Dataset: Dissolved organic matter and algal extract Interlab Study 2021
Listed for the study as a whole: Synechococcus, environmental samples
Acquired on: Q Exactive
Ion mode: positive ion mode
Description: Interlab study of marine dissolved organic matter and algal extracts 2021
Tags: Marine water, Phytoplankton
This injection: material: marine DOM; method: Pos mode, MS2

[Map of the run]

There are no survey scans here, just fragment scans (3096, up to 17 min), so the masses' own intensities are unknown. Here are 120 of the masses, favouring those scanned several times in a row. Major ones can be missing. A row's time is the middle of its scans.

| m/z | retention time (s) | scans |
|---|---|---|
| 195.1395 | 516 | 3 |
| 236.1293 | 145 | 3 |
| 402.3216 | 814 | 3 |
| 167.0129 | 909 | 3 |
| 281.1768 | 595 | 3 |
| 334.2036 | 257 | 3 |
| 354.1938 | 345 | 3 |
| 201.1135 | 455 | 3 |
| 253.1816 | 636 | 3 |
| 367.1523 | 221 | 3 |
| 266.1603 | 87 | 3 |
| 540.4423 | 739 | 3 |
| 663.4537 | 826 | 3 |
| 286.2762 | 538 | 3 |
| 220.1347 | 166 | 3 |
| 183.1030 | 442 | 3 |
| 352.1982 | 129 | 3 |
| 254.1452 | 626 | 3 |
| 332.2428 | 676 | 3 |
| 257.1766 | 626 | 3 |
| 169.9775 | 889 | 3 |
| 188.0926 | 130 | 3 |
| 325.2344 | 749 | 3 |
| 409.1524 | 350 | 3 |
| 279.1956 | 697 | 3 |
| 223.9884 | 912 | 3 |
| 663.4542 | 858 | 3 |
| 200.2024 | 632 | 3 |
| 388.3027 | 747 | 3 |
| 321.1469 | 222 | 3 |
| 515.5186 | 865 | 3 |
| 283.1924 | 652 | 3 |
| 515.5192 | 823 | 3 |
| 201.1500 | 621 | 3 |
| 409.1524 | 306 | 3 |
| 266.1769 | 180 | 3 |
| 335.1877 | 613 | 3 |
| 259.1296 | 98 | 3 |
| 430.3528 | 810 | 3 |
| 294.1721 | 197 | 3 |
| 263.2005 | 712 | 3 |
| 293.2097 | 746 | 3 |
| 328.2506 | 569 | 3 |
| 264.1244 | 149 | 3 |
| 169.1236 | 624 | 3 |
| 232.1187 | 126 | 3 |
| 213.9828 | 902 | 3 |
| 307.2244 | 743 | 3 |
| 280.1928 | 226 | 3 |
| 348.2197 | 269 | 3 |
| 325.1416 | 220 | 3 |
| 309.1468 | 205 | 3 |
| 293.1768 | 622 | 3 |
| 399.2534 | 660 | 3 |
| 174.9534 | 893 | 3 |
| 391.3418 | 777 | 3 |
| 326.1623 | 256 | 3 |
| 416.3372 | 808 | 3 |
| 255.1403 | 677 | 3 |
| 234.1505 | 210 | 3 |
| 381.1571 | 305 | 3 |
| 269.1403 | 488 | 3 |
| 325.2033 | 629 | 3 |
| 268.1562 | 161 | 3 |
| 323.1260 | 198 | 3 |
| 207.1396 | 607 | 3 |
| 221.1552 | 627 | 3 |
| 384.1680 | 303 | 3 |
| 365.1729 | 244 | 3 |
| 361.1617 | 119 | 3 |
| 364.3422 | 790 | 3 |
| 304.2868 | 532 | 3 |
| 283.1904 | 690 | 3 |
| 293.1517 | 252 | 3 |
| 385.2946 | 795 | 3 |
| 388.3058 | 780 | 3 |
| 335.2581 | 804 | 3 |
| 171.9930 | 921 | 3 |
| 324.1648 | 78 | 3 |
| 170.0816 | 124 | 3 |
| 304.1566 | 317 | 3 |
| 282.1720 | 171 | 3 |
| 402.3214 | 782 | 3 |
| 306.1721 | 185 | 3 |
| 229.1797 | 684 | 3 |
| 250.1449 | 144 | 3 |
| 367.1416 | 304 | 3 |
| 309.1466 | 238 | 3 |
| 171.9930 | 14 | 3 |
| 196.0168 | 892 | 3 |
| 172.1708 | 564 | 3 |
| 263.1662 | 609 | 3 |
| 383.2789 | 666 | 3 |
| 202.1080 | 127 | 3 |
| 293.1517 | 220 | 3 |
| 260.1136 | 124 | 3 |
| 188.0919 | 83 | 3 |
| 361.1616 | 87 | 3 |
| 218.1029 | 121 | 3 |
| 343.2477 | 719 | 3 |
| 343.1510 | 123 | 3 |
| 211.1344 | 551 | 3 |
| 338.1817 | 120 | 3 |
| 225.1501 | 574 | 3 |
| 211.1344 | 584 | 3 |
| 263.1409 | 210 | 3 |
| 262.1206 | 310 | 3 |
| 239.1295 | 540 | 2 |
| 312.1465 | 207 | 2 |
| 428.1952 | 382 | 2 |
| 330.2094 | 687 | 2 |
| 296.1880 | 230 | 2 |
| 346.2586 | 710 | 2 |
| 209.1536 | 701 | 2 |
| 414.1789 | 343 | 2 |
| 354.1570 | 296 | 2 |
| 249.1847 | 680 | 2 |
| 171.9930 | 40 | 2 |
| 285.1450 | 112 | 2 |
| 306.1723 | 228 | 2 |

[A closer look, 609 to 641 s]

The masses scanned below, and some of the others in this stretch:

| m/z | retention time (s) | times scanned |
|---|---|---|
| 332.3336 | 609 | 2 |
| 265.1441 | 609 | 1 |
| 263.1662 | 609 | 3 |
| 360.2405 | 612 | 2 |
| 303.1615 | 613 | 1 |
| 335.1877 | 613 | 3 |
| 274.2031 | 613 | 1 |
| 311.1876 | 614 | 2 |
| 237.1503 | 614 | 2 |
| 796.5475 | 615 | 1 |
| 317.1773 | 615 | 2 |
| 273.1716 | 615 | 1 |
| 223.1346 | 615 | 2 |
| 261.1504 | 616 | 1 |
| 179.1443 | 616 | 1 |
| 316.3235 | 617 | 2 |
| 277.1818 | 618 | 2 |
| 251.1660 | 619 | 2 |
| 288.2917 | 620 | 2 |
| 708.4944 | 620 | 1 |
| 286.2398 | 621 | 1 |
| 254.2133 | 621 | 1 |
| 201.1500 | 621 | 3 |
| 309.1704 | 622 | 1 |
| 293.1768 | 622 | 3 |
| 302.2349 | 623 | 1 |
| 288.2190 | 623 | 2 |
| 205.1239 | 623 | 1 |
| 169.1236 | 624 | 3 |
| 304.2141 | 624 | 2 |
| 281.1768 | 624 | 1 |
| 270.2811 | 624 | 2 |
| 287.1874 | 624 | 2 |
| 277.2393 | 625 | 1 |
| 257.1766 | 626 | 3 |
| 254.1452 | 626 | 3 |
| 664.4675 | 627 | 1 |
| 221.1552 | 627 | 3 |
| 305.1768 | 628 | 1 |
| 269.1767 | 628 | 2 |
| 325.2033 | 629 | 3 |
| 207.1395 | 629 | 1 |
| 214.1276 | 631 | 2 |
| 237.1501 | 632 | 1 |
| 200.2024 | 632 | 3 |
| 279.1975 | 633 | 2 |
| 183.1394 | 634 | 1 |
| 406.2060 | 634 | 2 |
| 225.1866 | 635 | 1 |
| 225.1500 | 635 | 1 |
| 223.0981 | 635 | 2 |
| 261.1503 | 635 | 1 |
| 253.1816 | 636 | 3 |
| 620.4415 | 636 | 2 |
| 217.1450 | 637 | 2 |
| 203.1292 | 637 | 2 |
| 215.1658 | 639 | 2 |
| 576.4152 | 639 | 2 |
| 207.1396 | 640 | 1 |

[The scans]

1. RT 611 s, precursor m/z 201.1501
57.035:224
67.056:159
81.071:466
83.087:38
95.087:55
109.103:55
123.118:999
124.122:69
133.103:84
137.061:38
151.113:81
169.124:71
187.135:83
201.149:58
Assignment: Ion C11H21O3+, likely [M+H]+ of C11H20O3; structure open.
Peak formulas, by exact mass:
m/z 201.149 C11H21O3+ (precursor)
m/z 187.135 C10H19O3+
m/z 169.124 C10H17O2+
m/z 151.113 C10H15O+
m/z 123.118 C9H15+
m/z 109.103 C8H13+
m/z 95.087 C7H11+
m/z 81.071 C6H9+
m/z 67.056 C5H7+
m/z 57.035 C3H5O+

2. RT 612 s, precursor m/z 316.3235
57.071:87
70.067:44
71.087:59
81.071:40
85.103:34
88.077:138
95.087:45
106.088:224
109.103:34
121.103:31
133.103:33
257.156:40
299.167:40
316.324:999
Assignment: Ion formula probably C19H42NO2+.
Peak formulas, by exact mass:
m/z 316.324 C19H42NO2+ (precursor)
m/z 109.103 C8H13+
m/z 106.088 C4H12NO2+
m/z 95.087 C7H11+
m/z 88.077 C4H10NO+
m/z 85.103 C6H13+
m/z 81.071 C6H9+
m/z 71.087 C5H11+
m/z 70.067 C4H8N+
m/z 57.071 C4H9+
Ranked candidates:
Methyl stearate, CCCCCCCCCCCCCCCCCC(=O)OC as [M+NH4]+ 23%
FA 19:0, CCCCCCCCCCCCCCCCCCC(=O)O as [M+NH4]+ 19%
2-[2-hydroxyethyl(pentadecyl)amino]ethanol, CCCCCCCCCCCCCCCN(CCO)CCO as [M+H]+ 9%
none of these 49%

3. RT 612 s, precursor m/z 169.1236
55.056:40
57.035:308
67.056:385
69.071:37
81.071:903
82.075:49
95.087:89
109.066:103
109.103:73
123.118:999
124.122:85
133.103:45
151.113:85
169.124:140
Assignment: Composition C10H17O2+; not identified further.
Peak formulas, by exact mass:
m/z 169.124 C10H17O2+ (precursor)
m/z 151.113 C10H15O+
m/z 123.118 C9H15+
m/z 109.103 C8H13+
m/z 109.066 C7H9O+
m/z 95.087 C7H11+
m/z 81.071 C6H9+
m/z 67.056 C5H7+
m/z 57.035 C3H5O+

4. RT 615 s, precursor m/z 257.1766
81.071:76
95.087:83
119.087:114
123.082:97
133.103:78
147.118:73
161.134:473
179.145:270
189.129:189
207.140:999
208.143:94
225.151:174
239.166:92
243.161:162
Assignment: Ion C14H25O4+, likely [M+H]+ of C14H24O4; structure open.
Peak formulas, by exact mass:
m/z 243.161 C13H23O4+
m/z 239.166 C14H23O3+
m/z 225.151 C13H21O3+
m/z 207.140 C13H19O2+
m/z 189.129 C13H17O+
m/z 179.145 C12H19O+
m/z 161.134 C12H17+
m/z 147.118 C11H15+
m/z 119.087 C9H11+
m/z 95.087 C7H11+
m/z 81.071 C6H9+

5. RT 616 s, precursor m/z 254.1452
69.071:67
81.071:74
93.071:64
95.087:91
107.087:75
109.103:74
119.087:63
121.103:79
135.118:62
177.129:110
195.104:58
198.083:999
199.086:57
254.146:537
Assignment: Tentatively Irgarol, CSc1nc(NC2CC2)nc(NC(C)(C)C)n1 or a related isomer (C11H19N5S, [M+H]+).
Peak formulas, by exact mass:
m/z 254.146 C11H20N5S+ (precursor)
m/z 198.083 C7H12N5S+
m/z 109.103 C8H13+
m/z 107.087 C8H11+
m/z 95.087 C7H11+
m/z 93.071 C7H9+
m/z 81.071 C6H9+
m/z 69.071 C5H9+

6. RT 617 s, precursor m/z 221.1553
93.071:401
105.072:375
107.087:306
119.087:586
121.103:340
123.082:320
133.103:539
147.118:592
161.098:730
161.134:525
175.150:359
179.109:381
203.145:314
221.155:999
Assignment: Composition C14H21O2+; not identified further.
Peak formulas, by exact mass:
m/z 221.155 C14H21O2+ (precursor)
m/z 203.145 C14H19O+
m/z 179.109 C11H15O2+
m/z 175.150 C13H19+
m/z 161.134 C12H17+
m/z 161.098 C11H13O+
m/z 147.118 C11H15+
m/z 119.087 C9H11+
m/z 107.087 C8H11+
m/z 105.072 C8H9+
m/z 93.071 C7H9+

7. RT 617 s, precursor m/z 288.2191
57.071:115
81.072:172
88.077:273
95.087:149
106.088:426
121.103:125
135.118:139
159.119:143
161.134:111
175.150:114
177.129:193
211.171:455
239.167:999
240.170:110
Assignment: Composition C15H30NO4+; not identified further.
Peak formulas, by exact mass:
m/z 239.167 C14H23O3+
m/z 211.171 C13H23O2+
m/z 177.129 C12H17O+
m/z 175.150 C13H19+
m/z 161.134 C12H17+
m/z 159.119 C12H15+
m/z 135.118 C10H15+
m/z 95.087 C7H11+
m/z 81.072 C6H9+
m/z 57.071 C4H9+

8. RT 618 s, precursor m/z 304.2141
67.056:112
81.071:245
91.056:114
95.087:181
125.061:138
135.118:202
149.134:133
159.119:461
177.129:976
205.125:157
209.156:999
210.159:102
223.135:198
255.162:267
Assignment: Ion C15H30NO5+, likely [M+NH4]+ of C15H26O5; structure open.
Peak formulas, by exact mass:
m/z 255.162 C14H23O4+
m/z 223.135 C13H19O3+
m/z 209.156 C13H21O2+
m/z 205.125 C13H17O2+
m/z 177.129 C12H17O+
m/z 159.119 C12H15+
m/z 149.134 C11H17+
m/z 135.118 C10H15+
m/z 125.061 C7H9O2+
m/z 95.087 C7H11+
m/z 91.056 C7H7+
m/z 81.071 C6H9+
m/z 67.056 C5H7+

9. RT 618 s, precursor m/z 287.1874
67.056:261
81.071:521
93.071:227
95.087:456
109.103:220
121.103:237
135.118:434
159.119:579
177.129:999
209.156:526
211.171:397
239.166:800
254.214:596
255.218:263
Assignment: Elutes with scan 8, and the two masses fit one molecule, C15H26O5, as [M+NH4]+ there and [M+H]+ here. The ion is then C15H27O5+.
Peak formulas, by exact mass:
m/z 239.166 C14H23O3+
m/z 211.171 C13H23O2+
m/z 209.156 C13H21O2+
m/z 177.129 C12H17O+
m/z 159.119 C12H15+
m/z 135.118 C10H15+
m/z 109.103 C8H13+
m/z 95.087 C7H11+
m/z 93.071 C7H9+
m/z 81.071 C6H9+
m/z 67.056 C5H7+

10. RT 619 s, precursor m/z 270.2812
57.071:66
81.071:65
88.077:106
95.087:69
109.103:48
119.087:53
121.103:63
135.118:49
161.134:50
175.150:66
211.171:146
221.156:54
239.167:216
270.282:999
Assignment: Ion formula probably C17H36NO+.

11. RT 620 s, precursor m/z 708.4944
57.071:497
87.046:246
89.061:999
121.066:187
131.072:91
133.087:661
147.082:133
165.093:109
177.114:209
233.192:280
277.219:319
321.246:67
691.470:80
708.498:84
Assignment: Tentatively Octoxynol-11, CC(C)(C)CC(C)(C)c1ccc(OCCOCCOCCOCCOCCOCCOCCOCCOCCOCCOCCO)cc1 (C36H66O12, [M+NH4]+). Class: Benzene and substituted derivatives.
Peak formulas, by exact mass:
m/z 708.498 C36H70NO12+ (precursor)
m/z 691.470 C36H67O12+
m/z 321.246 C20H33O3+
m/z 277.219 C18H29O2+
m/z 233.192 C16H25O+
m/z 177.114 C8H17O4+
m/z 165.093 C10H13O2+
m/z 147.082 C10H11O+
m/z 131.072 C6H11O3+
m/z 121.066 C8H9O+
m/z 89.061 C4H9O2+
m/z 87.046 C4H7O2+
m/z 57.071 C4H9+
Ranked candidates for C36H66O12 [M+NH4]+:
Octoxynol-11, CC(C)(C)CC(C)(C)c1ccc(OCCOCCOCCOCCOCCOCCOCCOCCOCCOCCOCCO)cc1 65%
CCCCCCCCc1ccc(OCCOCCOCCOCCOCCOCCOCCOCCOCCOCCOCCO)cc1 3%
none of these 32%

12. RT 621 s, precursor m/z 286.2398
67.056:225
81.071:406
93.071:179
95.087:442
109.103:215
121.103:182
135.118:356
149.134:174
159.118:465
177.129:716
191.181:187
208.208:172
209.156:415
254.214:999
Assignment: Ion formula probably C16H32NO3+.
Peak formulas, by exact mass:
m/z 254.214 C15H28NO2+
m/z 209.156 C13H21O2+
m/z 208.208 C14H26N+
m/z 191.181 C14H23+
m/z 149.134 C11H17+
m/z 135.118 C10H15+
m/z 109.103 C8H13+
m/z 95.087 C7H11+
m/z 93.071 C7H9+
m/z 81.071 C6H9+
m/z 67.056 C5H7+

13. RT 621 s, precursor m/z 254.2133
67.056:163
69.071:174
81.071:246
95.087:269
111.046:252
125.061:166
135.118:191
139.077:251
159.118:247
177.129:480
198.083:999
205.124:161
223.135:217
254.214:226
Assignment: Ion C15H28NO2+, likely [M+NH4]+ of C15H24O2; structure open.
Peak formulas, by exact mass:
m/z 254.214 C15H28NO2+ (precursor)
m/z 177.129 C12H17O+
m/z 159.118 C12H15+
m/z 139.077 C8H11O2+
m/z 135.118 C10H15+
m/z 125.061 C7H9O2+
m/z 111.046 C6H7O2+
m/z 95.087 C7H11+
m/z 81.071 C6H9+
m/z 69.071 C5H9+
m/z 67.056 C5H7+

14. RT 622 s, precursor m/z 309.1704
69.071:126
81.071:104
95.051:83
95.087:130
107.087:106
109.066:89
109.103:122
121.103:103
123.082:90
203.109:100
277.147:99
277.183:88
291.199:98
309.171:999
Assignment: Elutes with scan 8, and the two masses fit one molecule, C15H26O5, as [M+NH4]+ there and [M+Na]+ here. So this ion is probably C15H26NaO5+.
Peak formulas, by exact mass:
m/z 309.171 C15H26NaO5+ (precursor)
m/z 203.109 C13H15O2+
m/z 109.103 C8H13+
m/z 109.066 C7H9O+
m/z 107.087 C8H11+
m/z 95.087 C7H11+
m/z 95.051 C6H7O+
m/z 81.071 C6H9+
m/z 69.071 C5H9+

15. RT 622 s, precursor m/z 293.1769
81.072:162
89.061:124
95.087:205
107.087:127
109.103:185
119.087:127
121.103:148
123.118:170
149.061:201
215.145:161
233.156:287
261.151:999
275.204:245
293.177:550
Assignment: Composition C17H25O4+; not identified further.
Peak formulas, by exact mass:
m/z 293.177 C17H25O4+ (precursor)
m/z 261.151 C16H21O3+
m/z 233.156 C15H21O2+
m/z 215.145 C15H19O+
m/z 149.061 C9H9O2+
m/z 123.118 C9H15+
m/z 119.087 C9H11+
m/z 109.103 C8H13+
m/z 107.087 C8H11+
m/z 95.087 C7H11+
m/z 81.072 C6H9+

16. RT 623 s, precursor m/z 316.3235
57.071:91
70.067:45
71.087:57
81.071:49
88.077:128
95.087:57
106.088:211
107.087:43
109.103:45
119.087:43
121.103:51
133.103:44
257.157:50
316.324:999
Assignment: Ion formula probably C19H42NO2+. This scan alone may not settle the call.
Peak formulas, by exact mass:
m/z 316.324 C19H42NO2+ (precursor)
m/z 109.103 C8H13+
m/z 107.087 C8H11+
m/z 106.088 C4H12NO2+
m/z 95.087 C7H11+
m/z 88.077 C4H10NO+
m/z 81.071 C6H9+
m/z 71.087 C5H11+
m/z 70.067 C4H8N+
m/z 57.071 C4H9+
Ranked candidates:
Methyl stearate, CCCCCCCCCCCCCCCCCC(=O)OC as [M+NH4]+ 17%
FA 19:0, CCCCCCCCCCCCCCCCCCC(=O)O as [M+NH4]+ 13%
2-[2-hydroxyethyl(pentadecyl)amino]ethanol, CCCCCCCCCCCCCCCN(CCO)CCO as [M+H]+ 7%
none of these 63%

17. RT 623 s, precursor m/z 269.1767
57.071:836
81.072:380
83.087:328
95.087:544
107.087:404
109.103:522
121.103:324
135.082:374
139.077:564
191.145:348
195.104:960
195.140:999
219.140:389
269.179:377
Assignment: Elutes with scan 8, and the two masses fit one molecule, C15H26O5, as [M+NH4]+ there and [M+H-H2O]+ here. The ion is then C15H25O4+.
Peak formulas, by exact mass:
m/z 269.179 C15H25O4+ (precursor)
m/z 219.140 C14H19O2+
m/z 195.140 C12H19O2+
m/z 195.104 C11H15O3+
m/z 191.145 C13H19O+
m/z 139.077 C8H11O2+
m/z 109.103 C8H13+
m/z 107.087 C8H11+
m/z 95.087 C7H11+
m/z 83.087 C6H11+
m/z 81.072 C6H9+
m/z 57.071 C4H9+

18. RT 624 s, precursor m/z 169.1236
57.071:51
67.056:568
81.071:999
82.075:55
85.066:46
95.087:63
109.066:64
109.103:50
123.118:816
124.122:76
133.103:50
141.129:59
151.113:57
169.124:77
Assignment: Composition C10H17O2+; not identified further.
Peak formulas, by exact mass:
m/z 169.124 C10H17O2+ (precursor)
m/z 151.113 C10H15O+
m/z 141.129 C9H17O+
m/z 123.118 C9H15+
m/z 109.103 C8H13+
m/z 109.066 C7H9O+
m/z 95.087 C7H11+
m/z 85.066 C5H9O+
m/z 81.071 C6H9+
m/z 67.056 C5H7+
m/z 57.071 C4H9+

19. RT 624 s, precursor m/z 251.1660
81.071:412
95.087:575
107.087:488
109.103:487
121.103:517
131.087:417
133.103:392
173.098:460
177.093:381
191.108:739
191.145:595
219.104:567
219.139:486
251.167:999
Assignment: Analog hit: 2-Methyl-6-methylidene-9-propan-2-yl-11-oxatricyclo[6.2.1.01,5]undecan-8-ol | C=C1CC2(O)OC3(CC2C(C)C)C(C)CCC13 | [M+H-H2O]+ | delta +31.9898 | +O2. (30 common, 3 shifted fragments) Ion formula C15H23O3+. Treat the relationship as a lead only.
Peak formulas, by exact mass:
m/z 251.167 C15H23O3+ (precursor)
m/z 191.145 C13H19O+
m/z 191.108 C12H15O2+
m/z 177.093 C11H13O2+
m/z 131.087 C10H11+
m/z 109.103 C8H13+
m/z 107.087 C8H11+
m/z 95.087 C7H11+
m/z 81.071 C6H9+

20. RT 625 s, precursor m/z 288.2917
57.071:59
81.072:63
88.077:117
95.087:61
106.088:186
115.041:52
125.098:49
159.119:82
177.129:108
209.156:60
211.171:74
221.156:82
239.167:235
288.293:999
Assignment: Ion formula probably C17H38NO2+.

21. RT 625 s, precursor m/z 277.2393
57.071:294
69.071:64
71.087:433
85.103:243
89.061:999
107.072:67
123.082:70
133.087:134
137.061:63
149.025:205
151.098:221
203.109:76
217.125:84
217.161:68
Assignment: Tentatively 2-[2-(2-nonoxyethoxy)ethoxy]ethanol, CCCCCCCCCOCCOCCOCCO (C15H32O4, [M+H]+). Class: Organooxygen compounds.
Peak formulas, by exact mass:
m/z 151.098 C6H15O4+
m/z 107.072 C4H11O3+
m/z 85.103 C6H13+
m/z 71.087 C5H11+
m/z 69.071 C5H9+
m/z 57.071 C4H9+
Ranked candidates for C15H32O4 [M+H]+:
2-[2-(2-nonoxyethoxy)ethoxy]ethanol, CCCCCCCCCOCCOCCOCCO 56%
none of these 44%

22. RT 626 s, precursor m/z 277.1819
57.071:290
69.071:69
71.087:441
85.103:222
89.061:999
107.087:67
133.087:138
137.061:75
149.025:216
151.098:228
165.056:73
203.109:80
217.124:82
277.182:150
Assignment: Ion C17H25O3+, likely [M+H]+ of C17H24O3; structure open.
Peak formulas, by exact mass:
m/z 277.182 C17H25O3+ (precursor)
m/z 217.124 C14H17O2+
m/z 203.109 C13H15O2+
m/z 165.056 C9H9O3+
m/z 149.025 C8H5O3+
m/z 137.061 C8H9O2+
m/z 107.087 C8H11+
m/z 85.103 C6H13+
m/z 71.087 C5H11+
m/z 69.071 C5H9+
m/z 57.071 C4H9+

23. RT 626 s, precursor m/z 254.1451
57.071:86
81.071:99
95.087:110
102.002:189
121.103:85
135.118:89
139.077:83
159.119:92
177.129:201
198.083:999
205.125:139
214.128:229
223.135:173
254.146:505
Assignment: [M+H]+ of C11H19N5S; probably Irgarol, CSc1nc(NC2CC2)nc(NC(C)(C)C)n1 or a near isomer. This scan alone may not settle the call.
Peak formulas, by exact mass:
m/z 254.146 C11H20N5S+ (precursor)
m/z 198.083 C7H12N5S+
m/z 95.087 C7H11+
m/z 81.071 C6H9+
m/z 57.071 C4H9+
Ranked candidates for C11H19N5S [M+H]+:
Irgarol, CSc1nc(NC2CC2)nc(NC(C)(C)C)n1 10%
none of these 90%

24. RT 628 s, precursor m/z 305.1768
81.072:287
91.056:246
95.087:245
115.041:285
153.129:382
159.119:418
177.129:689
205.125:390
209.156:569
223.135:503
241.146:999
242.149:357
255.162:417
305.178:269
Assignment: Composition C18H25O4+; not identified further.
Peak formulas, by exact mass:
m/z 305.178 C18H25O4+ (precursor)
m/z 255.162 C14H23O4+
m/z 241.146 C13H21O4+
m/z 223.135 C13H19O3+
m/z 209.156 C13H21O2+
m/z 205.125 C13H17O2+
m/z 177.129 C12H17O+
m/z 159.119 C12H15+
m/z 153.129 C10H17O+
m/z 115.041 C5H7O3+
m/z 95.087 C7H11+
m/z 91.056 C7H7+
m/z 81.072 C6H9+

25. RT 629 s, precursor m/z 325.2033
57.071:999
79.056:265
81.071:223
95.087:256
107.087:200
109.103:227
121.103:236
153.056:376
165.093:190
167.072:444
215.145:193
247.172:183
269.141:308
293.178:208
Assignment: Ion C18H29O5+, likely [M+H]+ of C18H28O5; structure open.
Peak formulas, by exact mass:
m/z 293.178 C17H25O4+
m/z 269.141 C14H21O5+
m/z 247.172 C16H23O2+
m/z 215.145 C15H19O+
m/z 167.072 C9H11O3+
m/z 165.093 C10H13O2+
m/z 153.056 C8H9O3+
m/z 109.103 C8H13+
m/z 107.087 C8H11+
m/z 95.087 C7H11+
m/z 81.071 C6H9+
m/z 79.056 C6H7+
m/z 57.071 C4H9+

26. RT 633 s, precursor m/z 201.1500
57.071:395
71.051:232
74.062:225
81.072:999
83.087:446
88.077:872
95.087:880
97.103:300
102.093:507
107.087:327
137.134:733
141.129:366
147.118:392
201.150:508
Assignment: Ion C11H21O3+, likely [M+H]+ of C11H20O3; structure open.
Peak formulas, by exact mass:
m/z 201.150 C11H21O3+ (precursor)
m/z 147.118 C11H15+
m/z 141.129 C9H17O+
m/z 137.134 C10H17+
m/z 107.087 C8H11+
m/z 97.103 C7H13+
m/z 95.087 C7H11+
m/z 83.087 C6H11+
m/z 81.072 C6H9+
m/z 71.051 C4H7O+
m/z 57.071 C4H9+

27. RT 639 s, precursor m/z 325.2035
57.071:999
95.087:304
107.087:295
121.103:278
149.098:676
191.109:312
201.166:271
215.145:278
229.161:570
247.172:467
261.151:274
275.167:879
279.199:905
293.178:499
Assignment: Ion C18H29O5+, likely [M+H]+ of C18H28O5; structure open.
Peak formulas, by exact mass:
m/z 293.178 C17H25O4+
m/z 279.199 C17H27O3+
m/z 275.167 C17H23O3+
m/z 261.151 C16H21O3+
m/z 247.172 C16H23O2+
m/z 229.161 C16H21O+
m/z 215.145 C15H19O+
m/z 201.166 C15H21+
m/z 191.109 C12H15O2+
m/z 149.098 C10H13O+
m/z 107.087 C8H11+
m/z 95.087 C7H11+
m/z 57.071 C4H9+

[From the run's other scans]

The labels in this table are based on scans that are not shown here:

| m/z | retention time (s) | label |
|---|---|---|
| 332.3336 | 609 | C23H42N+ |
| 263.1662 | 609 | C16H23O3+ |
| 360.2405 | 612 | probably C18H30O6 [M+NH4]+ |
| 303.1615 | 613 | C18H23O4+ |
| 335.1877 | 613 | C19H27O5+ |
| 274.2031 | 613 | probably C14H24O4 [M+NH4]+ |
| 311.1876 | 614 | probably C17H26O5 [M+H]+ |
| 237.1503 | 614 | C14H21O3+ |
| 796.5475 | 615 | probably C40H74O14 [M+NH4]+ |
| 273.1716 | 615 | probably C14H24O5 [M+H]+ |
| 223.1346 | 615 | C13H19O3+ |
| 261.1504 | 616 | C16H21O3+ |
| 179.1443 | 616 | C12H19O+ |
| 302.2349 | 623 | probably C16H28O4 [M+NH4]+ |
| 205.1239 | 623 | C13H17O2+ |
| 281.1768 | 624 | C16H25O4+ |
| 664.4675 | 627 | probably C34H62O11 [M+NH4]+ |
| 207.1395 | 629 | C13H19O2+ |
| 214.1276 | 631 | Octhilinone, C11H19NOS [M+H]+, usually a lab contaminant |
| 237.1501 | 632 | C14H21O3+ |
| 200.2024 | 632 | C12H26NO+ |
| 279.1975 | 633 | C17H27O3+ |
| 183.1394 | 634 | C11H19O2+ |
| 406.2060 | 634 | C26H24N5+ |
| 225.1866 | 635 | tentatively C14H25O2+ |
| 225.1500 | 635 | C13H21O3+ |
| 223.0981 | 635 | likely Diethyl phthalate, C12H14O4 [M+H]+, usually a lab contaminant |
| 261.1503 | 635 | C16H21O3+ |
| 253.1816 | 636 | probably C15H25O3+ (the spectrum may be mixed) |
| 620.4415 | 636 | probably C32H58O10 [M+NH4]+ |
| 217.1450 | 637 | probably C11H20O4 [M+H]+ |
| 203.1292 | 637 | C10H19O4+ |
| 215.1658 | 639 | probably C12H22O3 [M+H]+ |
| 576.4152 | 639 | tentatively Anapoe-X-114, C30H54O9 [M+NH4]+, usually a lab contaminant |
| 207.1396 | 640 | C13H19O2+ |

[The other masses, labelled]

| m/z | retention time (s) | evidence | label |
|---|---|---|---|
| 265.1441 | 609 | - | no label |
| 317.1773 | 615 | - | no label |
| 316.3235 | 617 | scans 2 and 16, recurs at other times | tentatively C19H42NO2+ (perhaps background, or a peak's tail) |
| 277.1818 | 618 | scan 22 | probably C17H24O3 [M+H]+ |
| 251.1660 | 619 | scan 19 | C15H23O3+ |
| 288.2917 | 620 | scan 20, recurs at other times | tentatively C17H38NO2+ (perhaps background, or a peak's tail) |
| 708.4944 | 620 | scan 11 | tentatively Octoxynol-11, C36H66O12 [M+NH4]+, usually a lab contaminant |
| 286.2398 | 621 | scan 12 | tentatively C16H32NO3+ |
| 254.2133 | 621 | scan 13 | probably C15H24O2 [M+NH4]+ |
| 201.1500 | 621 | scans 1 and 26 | probably C11H20O3 [M+H]+ |
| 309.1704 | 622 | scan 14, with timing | probably [M+Na]+ of the molecule that gives 287.1874 (C15H26O5) |
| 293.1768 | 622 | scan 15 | C17H25O4+ |
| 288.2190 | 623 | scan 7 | C15H30NO4+ |
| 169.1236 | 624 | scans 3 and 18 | C10H17O2+ |
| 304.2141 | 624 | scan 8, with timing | probably [M+NH4]+ of the molecule that gives 287.1874 (C15H26O5) |
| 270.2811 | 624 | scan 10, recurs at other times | tentatively C17H36NO+ (perhaps background, or a peak's tail) |
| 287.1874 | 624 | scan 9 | probably C15H26O5 [M+H]+ |
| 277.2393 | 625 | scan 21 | tentatively 2-[2-(2-nonoxyethoxy)ethoxy]ethanol, C15H32O4 [M+H]+, usually a lab contaminant |
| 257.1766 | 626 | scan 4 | probably C14H24O4 [M+H]+ |
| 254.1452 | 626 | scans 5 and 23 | likely Irgarol or an isomer, C11H19N5S [M+H]+ |
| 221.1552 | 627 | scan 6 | C14H21O2+ |
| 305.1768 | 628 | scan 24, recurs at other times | C18H25O4+ (perhaps background, or a peak's tail) |
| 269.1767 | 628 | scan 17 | probably C15H24O4 [M+H]+ |
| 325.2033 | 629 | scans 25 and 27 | probably C18H28O5 [M+H]+ |

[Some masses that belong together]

- At 624 s, 3 masses probably come from one molecule, C15H26O5: 287.1874 [M+H]+, 309.1704 [M+Na]+ and 304.2141 [M+NH4]+.